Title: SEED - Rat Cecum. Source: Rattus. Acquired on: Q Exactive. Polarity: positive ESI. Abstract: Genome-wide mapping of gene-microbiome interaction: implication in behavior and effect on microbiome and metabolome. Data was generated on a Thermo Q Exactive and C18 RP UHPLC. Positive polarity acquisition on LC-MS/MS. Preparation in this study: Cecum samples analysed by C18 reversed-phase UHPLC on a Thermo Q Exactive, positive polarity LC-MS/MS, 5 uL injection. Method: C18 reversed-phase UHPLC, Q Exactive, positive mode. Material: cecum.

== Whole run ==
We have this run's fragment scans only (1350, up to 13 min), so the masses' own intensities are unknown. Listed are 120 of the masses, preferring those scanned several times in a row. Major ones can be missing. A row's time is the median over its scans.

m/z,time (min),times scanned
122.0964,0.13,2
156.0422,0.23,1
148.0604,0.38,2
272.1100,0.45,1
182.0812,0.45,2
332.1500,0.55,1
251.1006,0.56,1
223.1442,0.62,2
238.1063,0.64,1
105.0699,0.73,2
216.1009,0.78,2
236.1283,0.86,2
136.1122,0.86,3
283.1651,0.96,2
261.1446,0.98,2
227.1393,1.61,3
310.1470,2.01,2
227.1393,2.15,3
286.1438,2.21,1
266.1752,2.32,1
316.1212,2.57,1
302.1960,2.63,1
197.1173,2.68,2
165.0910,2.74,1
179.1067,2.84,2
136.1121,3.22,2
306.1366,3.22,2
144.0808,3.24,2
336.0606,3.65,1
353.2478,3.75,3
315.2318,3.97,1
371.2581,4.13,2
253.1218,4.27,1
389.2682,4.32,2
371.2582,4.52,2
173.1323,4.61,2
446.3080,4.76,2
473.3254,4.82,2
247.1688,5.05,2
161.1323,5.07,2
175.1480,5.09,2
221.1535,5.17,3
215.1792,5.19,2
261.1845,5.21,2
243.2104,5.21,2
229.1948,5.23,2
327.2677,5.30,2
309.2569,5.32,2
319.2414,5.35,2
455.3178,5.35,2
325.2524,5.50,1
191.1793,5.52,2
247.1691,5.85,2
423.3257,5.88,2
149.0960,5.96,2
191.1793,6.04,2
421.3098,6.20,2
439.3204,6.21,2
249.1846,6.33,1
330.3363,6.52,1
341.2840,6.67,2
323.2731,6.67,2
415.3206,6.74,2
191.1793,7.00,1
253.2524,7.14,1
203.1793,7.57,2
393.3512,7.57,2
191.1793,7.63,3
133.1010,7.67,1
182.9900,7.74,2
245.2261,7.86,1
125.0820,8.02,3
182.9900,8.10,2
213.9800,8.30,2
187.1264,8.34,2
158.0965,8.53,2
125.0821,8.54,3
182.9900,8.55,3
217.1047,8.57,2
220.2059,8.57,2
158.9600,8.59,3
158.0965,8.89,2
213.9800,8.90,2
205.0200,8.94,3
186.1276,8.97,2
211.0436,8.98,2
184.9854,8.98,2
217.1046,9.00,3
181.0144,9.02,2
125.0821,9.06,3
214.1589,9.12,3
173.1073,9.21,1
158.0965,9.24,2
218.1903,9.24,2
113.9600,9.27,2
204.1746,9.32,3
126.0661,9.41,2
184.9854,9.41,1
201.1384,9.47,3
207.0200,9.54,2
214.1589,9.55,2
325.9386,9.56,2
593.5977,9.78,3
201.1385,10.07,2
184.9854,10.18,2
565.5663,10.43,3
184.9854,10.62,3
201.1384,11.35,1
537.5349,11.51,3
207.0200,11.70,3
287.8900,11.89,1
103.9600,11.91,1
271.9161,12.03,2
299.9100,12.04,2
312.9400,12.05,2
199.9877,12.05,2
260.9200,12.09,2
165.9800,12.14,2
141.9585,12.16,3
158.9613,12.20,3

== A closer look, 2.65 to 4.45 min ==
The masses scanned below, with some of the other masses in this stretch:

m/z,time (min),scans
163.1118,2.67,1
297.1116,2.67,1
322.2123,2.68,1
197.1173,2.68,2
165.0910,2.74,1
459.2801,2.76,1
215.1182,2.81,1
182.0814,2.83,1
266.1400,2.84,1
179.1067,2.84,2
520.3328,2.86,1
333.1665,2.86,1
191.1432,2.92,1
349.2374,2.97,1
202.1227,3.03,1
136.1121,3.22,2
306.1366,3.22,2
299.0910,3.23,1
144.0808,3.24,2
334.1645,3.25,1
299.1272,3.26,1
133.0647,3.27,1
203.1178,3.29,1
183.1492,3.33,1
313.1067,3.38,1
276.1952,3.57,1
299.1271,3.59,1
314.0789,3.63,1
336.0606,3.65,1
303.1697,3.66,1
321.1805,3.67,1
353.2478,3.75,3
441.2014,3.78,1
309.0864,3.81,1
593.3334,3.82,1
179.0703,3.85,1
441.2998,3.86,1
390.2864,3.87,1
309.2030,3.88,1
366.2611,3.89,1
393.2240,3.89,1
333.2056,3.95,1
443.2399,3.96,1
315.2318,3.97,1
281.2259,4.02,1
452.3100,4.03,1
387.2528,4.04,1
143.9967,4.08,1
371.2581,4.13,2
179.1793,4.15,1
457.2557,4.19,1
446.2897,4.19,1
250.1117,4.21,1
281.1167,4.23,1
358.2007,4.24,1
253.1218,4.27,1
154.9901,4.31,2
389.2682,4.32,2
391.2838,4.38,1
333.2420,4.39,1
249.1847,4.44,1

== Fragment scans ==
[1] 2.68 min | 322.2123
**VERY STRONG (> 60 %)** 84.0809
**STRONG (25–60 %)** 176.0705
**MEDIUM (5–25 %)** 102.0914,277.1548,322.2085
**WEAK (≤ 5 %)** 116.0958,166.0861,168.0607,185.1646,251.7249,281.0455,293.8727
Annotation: Formula C17H27N3O3 ([M+H]+), rings plus double bonds: 6. No structure assigned.
Fragment ions: 277.1548: C15H21N2O3+; 176.0705: C10H10NO2+; 102.0914: C5H12NO+; 84.0809: C5H10N+

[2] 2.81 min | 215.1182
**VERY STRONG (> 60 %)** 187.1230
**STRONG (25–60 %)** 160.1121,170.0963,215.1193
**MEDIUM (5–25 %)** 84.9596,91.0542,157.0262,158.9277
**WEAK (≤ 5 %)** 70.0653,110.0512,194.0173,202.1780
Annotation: Composition C13H15N2O+; not identified further.
Fragment ions: 215.1193: C13H15N2O+ (precursor); 187.1230: C12H15N2+; 170.0963: C12H12N+; 160.1121: C11H14N+; 91.0542: C7H7+; 70.0653: C4H8N+

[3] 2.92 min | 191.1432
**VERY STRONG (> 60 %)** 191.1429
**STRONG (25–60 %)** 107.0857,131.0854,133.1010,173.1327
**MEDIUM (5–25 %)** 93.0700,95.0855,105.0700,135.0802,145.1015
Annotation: Composition C13H19O+; not identified further.
Fragment ions: 191.1429: C13H19O+ (precursor); 173.1327: C13H17+; 145.1015: C11H13+; 135.0802: C9H11O+; 133.1010: C10H13+; 131.0854: C10H11+; 107.0857: C8H11+; 105.0700: C8H9+; 95.0855: C7H11+; 93.0700: C7H9+

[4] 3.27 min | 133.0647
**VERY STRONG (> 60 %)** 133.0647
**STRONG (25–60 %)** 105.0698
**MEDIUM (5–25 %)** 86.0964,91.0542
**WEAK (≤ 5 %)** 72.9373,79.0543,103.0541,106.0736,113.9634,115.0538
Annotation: Neutral formula C9H8O ([M+H]+); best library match cinnamaldehyde, SMILES O=CC=Cc1ccccc1.
Fragment ions: 133.0647: C9H9O+ (precursor); 115.0538: C9H7+; 105.0698: C8H9+; 103.0541: C8H7+; 91.0542: C7H7+; 79.0543: C6H7+

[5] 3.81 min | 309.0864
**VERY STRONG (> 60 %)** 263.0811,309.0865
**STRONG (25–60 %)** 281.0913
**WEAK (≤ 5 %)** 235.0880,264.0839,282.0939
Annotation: Likely Flazin, O=C(O)c1cc2c([nH]c3ccccc32)c(-c2ccc(CO)o2)n1 (C17H12N2O4, [M+H]+).
Ranked candidates for C17H12N2O4 [M+H]+: Flazin, O=C(O)c1cc2c([nH]c3ccccc32)c(-c2ccc(CO)o2)n1 0.75; other 0.25
Fragment ions: 309.0865: C17H13N2O4+ (precursor); 281.0913: C16H13N2O3+; 263.0811: C16H11N2O2+

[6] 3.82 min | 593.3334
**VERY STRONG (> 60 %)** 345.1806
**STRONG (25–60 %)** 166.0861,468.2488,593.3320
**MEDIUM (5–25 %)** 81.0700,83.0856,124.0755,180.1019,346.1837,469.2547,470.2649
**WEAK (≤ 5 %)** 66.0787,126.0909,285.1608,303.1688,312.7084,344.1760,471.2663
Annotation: Tentatively Urobilinogen, CCC1=C(C)C(Cc2[nH]c(Cc3[nH]c(CC4NC(=O)C(C)=C4CC)c(C)c3CCC(=O)O)c(CCC(=O)O)c2C)NC1=O (C33H44N4O6, [M+H]+). Class: Tetrapyrroles and derivatives.
Ranked candidates for C33H44N4O6 [M+H]+: Urobilinogen, CCC1=C(C)C(Cc2[nH]c(Cc3[nH]c(CC4NC(=O)C(C)=C4CC)c(C)c3CCC(=O)O)c(CCC(=O)O)c2C)NC1=O 0.54; other 0.46
Fragment ions: 593.3320: C33H45N4O6+ (precursor); 470.2649: C26H36N3O5+; 468.2488: C26H34N3O5+; 345.1806: C19H25N2O4+; 285.1608: C17H21N2O2+; 180.1019: C10H14NO2+; 166.0861: C9H12NO2+; 126.0909: C7H12NO+; 124.0755: C7H10NO+; 83.0856: C6H11+; 81.0700: C6H9+

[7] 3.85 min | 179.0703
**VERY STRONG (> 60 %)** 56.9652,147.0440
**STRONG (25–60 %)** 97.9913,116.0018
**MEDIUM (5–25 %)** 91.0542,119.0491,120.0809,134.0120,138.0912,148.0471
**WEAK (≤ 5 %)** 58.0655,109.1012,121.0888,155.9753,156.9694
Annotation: Composition C10H11O3+; not identified further. Some main peaks are unassigned, so the spectrum may be mixed.

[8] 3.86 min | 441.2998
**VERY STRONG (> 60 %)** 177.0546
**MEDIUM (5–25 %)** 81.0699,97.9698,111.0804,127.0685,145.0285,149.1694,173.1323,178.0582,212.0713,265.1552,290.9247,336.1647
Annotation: Composition C28H41O4+; not identified further. A better scan would help confirm this.
Fragment ions: 177.0546: C10H9O3+; 173.1323: C13H17+; 145.0285: C9H5O2+; 111.0804: C7H11O+; 81.0699: C6H9+

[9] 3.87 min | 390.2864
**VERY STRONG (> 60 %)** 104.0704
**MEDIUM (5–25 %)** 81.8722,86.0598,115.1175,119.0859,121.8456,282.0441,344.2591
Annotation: Fragments with one fitting formula: 119.0859 C9H11+, 104.0704 C4H10NO2+, 86.0598 C4H8NO+. No formula scored well. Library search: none.

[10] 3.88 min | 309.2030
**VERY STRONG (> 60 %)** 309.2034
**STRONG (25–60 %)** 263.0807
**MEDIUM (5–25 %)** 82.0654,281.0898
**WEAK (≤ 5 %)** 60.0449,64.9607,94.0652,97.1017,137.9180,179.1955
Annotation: Fragments with one fitting formula: 97.1017 C7H13+, 94.0652 C6H8N+, 82.0654 C5H8N+, 60.0449 C2H6NO+. No formula scored well. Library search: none.

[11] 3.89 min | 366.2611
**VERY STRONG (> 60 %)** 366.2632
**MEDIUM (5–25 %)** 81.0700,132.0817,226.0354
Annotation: Best ion formula, uncertain: C19H37NNaO4+. A better scan would help confirm this.
Fragment ions: 366.2632: C19H37NNaO4+ (precursor); 132.0817: C9H10N+; 81.0700: C6H9+

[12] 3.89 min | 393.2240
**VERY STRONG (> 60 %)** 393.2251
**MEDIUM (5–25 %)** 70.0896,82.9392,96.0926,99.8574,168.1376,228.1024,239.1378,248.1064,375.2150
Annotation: Composition C20H34NaO6+; not identified further. A better scan would help confirm this.

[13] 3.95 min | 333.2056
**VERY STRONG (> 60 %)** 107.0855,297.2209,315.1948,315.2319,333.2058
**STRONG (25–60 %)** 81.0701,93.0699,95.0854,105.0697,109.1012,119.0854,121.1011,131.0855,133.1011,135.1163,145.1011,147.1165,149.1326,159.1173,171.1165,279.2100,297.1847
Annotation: Best ion formula, uncertain: C20H29O4+.
Fragment ions: 333.2058: C20H29O4+ (precursor); 315.1948: C20H27O3+; 297.1847: C20H25O2+; 171.1165: C13H15+; 159.1173: C12H15+; 149.1326: C11H17+; 147.1165: C11H15+; 145.1011: C11H13+; 135.1163: C10H15+; 133.1011: C10H13+; 131.0855: C10H11+; 121.1011: C9H13+; 119.0854: C9H11+; 109.1012: C8H13+; 107.0855: C8H11+; 105.0697: C8H9+; 95.0854: C7H11+; 93.0699: C7H9+; 81.0701: C6H9+

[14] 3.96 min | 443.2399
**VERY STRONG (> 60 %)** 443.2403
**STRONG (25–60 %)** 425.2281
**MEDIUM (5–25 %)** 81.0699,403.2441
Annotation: Ion C24H36NaO6+, likely [M+Na]+ of C24H36O6; structure open.

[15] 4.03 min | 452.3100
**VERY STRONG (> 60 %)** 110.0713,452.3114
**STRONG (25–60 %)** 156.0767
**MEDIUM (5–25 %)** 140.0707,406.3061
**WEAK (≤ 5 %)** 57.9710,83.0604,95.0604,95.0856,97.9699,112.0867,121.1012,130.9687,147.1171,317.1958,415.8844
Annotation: Ion C24H42N3O5+, likely [M+H]+ of C24H41N3O5; structure open.
Ranked candidates for C24H41N3O5 [M+H]+: O=C(O)CCCCCCCCCCCCCCCCC(=O)NC(Cc1cnc[nH]1)C(=O)O (in silico) 0.22; other 0.78
Fragment ions: 452.3114: C24H42N3O5+ (precursor); 406.3061: C23H40N3O3+; 156.0767: C6H10N3O2+; 147.1171: C11H15+; 140.0707: C7H10NO2+; 121.1012: C9H13+; 112.0867: C5H10N3+; 110.0713: C5H8N3+; 95.0856: C7H11+; 95.0604: C5H7N2+; 83.0604: C4H7N2+

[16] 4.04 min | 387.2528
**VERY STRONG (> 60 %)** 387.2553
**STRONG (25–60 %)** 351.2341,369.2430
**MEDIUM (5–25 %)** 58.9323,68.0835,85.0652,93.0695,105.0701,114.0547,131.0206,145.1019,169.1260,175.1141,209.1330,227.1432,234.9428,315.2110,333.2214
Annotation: Losses from the precursor: H2O to 369.2430, 3 H2O to 333.2214. Fragments with one fitting formula: 114.0547 C5H8NO2+, 105.0701 C8H9+, 93.0695 C7H9+, 85.0652 C5H9O+. No formula scored well. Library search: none.

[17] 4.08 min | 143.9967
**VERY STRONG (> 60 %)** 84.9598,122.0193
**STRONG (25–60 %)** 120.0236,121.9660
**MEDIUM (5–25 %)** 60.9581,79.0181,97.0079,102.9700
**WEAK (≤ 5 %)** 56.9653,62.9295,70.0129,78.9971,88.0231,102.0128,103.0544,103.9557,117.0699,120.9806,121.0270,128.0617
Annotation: Likely inorganic or metal-containing ion. A better scan would help confirm this.

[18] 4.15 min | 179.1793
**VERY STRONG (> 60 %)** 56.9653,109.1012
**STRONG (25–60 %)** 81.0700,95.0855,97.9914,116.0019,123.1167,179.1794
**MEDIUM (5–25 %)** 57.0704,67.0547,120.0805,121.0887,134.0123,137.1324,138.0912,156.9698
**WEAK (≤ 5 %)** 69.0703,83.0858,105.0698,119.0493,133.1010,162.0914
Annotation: Losses from the precursor: C3H6 to 137.1324, C4H8 to 123.1167. Fragments with one fitting formula: 137.1324 C10H17+, 123.1167 C9H15+, 109.1012 C8H13+, 95.0855 C7H11+, 81.0700 C6H9+, 67.0547 C5H7+, 57.0704 C4H9+. No formula scored well. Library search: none.

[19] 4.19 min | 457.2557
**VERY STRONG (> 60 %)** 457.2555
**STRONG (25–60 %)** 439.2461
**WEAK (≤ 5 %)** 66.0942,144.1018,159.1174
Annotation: Best ion formula, uncertain: C25H38NaO6+.
Fragment ions: 457.2555: C25H38NaO6+ (precursor); 439.2461: C25H36NaO5+; 159.1174: C12H15+

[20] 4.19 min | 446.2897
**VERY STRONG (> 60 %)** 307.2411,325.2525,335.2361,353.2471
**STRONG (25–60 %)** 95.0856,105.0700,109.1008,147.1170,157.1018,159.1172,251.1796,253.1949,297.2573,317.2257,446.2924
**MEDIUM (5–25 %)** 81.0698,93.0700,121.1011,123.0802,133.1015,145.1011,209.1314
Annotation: Composition C26H40NO5+; not identified further.
Fragment ions: 446.2924: C26H40NO5+ (precursor); 353.2471: C24H33O2+; 335.2361: C24H31O+; 325.2525: C23H33O+; 317.2257: C24H29+; 307.2411: C23H31+; 297.2573: C22H33+; 253.1949: C19H25+; 251.1796: C19H23+; 159.1172: C12H15+; 157.1018: C12H13+; 147.1170: C11H15+; 145.1011: C11H13+; 133.1015: C10H13+; 123.0802: C8H11O+; 121.1011: C9H13+; 109.1008: C8H13+; 105.0700: C8H9+; 95.0856: C7H11+; 93.0700: C7H9+; 81.0698: C6H9+

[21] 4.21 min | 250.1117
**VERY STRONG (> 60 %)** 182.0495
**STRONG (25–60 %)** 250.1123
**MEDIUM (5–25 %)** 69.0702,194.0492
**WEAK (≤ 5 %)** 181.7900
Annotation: Tentatively N-(3-methylbut-2-enyl)-2-methylsulfanyl-7H-purin-6-amine, CSc1nc(NCC=C(C)C)c2[nH]cnc2n1 (C11H15N5S, [M+H]+).
Ranked candidates for C11H15N5S [M+H]+: N-(3-methylbut-2-enyl)-2-methylsulfanyl-7H-purin-6-amine, CSc1nc(NCC=C(C)C)c2[nH]cnc2n1 0.62; other 0.38
Fragment ions: 250.1123: C11H16N5S+ (precursor); 194.0492: C7H8N5S+; 182.0495: C6H8N5S+; 69.0702: C5H9+

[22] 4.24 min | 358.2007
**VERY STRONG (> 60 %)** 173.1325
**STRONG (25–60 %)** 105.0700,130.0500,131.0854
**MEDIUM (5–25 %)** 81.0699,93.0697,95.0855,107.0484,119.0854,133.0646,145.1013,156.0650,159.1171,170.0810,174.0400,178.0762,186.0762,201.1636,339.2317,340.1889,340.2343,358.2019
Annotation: Composition C21H28NO4+; not identified further.
Fragment ions: 358.2019: C21H28NO4+ (precursor); 201.1636: C15H21+; 186.0762: C8H12NO4+; 173.1325: C13H17+; 170.0810: C8H12NO3+; 159.1171: C12H15+; 156.0650: C7H10NO3+; 145.1013: C11H13+; 133.0646: C9H9O+; 131.0854: C10H11+; 130.0500: C5H8NO3+; 119.0854: C9H11+; 107.0484: C7H7O+; 105.0700: C8H9+; 95.0855: C7H11+; 93.0697: C7H9+; 81.0699: C6H9+

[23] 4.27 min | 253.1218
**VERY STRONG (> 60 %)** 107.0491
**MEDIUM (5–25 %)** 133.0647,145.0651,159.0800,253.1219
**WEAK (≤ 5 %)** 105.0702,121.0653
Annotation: Composition C17H17O2+; not identified further.
Fragment ions: 253.1219: C17H17O2+ (precursor); 159.0800: C11H11O+; 145.0651: C10H9O+; 133.0647: C9H9O+; 107.0491: C7H7O+

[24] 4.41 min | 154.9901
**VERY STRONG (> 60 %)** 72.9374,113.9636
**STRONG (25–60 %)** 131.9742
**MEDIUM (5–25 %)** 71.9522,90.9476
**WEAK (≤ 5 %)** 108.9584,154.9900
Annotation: Likely inorganic or metal-containing ion.

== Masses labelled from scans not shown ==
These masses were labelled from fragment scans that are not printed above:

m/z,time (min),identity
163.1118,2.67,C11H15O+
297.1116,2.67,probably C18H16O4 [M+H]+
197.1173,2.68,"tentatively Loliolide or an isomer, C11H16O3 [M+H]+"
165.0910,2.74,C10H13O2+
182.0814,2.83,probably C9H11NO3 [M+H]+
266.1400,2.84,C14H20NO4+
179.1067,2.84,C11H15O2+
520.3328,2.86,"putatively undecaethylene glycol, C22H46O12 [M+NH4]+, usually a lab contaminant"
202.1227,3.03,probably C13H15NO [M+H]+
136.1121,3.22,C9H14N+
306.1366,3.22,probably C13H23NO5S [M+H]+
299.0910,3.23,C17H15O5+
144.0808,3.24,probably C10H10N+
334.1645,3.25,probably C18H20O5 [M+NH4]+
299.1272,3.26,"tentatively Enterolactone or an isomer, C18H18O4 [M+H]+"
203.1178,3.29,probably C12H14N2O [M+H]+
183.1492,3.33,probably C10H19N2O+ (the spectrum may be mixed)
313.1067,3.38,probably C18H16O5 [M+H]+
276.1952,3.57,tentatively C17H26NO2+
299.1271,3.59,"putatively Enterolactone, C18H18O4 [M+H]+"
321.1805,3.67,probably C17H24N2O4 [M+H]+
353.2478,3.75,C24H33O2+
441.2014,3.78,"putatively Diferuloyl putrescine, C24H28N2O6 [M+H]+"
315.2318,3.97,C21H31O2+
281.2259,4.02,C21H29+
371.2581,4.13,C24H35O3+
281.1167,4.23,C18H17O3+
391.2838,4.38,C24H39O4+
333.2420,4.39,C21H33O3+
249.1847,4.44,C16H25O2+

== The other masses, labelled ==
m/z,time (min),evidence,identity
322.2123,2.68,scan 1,probably C17H27N3O3 [M+H]+
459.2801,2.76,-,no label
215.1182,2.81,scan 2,C13H15N2O+
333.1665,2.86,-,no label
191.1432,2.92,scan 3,C13H19O+
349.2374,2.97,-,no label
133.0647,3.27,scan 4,"putatively cinnamaldehyde, C9H8O [M+H]+"
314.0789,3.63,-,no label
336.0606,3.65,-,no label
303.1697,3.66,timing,probably [M+H-H2O]+ of the molecule that gives 321.1805 (C17H24N2O4)
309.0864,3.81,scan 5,"likely Flazin, C17H12N2O4 [M+H]+"
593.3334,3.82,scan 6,"tentatively Urobilinogen, C33H44N4O6 [M+H]+"
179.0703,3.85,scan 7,probably C10H11O3+ (the spectrum may be mixed)
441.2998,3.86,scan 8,probably C28H41O4+
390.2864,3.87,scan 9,no label
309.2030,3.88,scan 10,no label
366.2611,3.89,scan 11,tentatively C19H37NNaO4+
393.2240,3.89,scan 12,probably C20H34NaO6+
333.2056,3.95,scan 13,tentatively C20H29O4+
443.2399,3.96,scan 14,probably C24H36O6 [M+Na]+
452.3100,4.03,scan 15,probably C24H41N3O5 [M+H]+
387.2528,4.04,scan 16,no label
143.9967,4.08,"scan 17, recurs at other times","probably an inorganic or metal-containing ion (perhaps background, or a peak's tail)"
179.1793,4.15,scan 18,no label
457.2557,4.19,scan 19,tentatively C25H38NaO6+
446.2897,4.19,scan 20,C26H40NO5+
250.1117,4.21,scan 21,"tentatively N-(3-methylbut-2-enyl)-2-methylsulfanyl-7H-purin-6-amine, C11H15N5S [M+H]+"
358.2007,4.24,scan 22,C21H28NO4+
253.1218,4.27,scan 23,C17H17O2+
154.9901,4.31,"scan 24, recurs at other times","probably an inorganic or metal-containing ion (perhaps background, or a peak's tail)"
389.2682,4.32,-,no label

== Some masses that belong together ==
- At 3.67 min, 2 masses probably come from one molecule, C17H24N2O4: 321.1805 [M+H]+ and 303.1697 [M+H-H2O]+.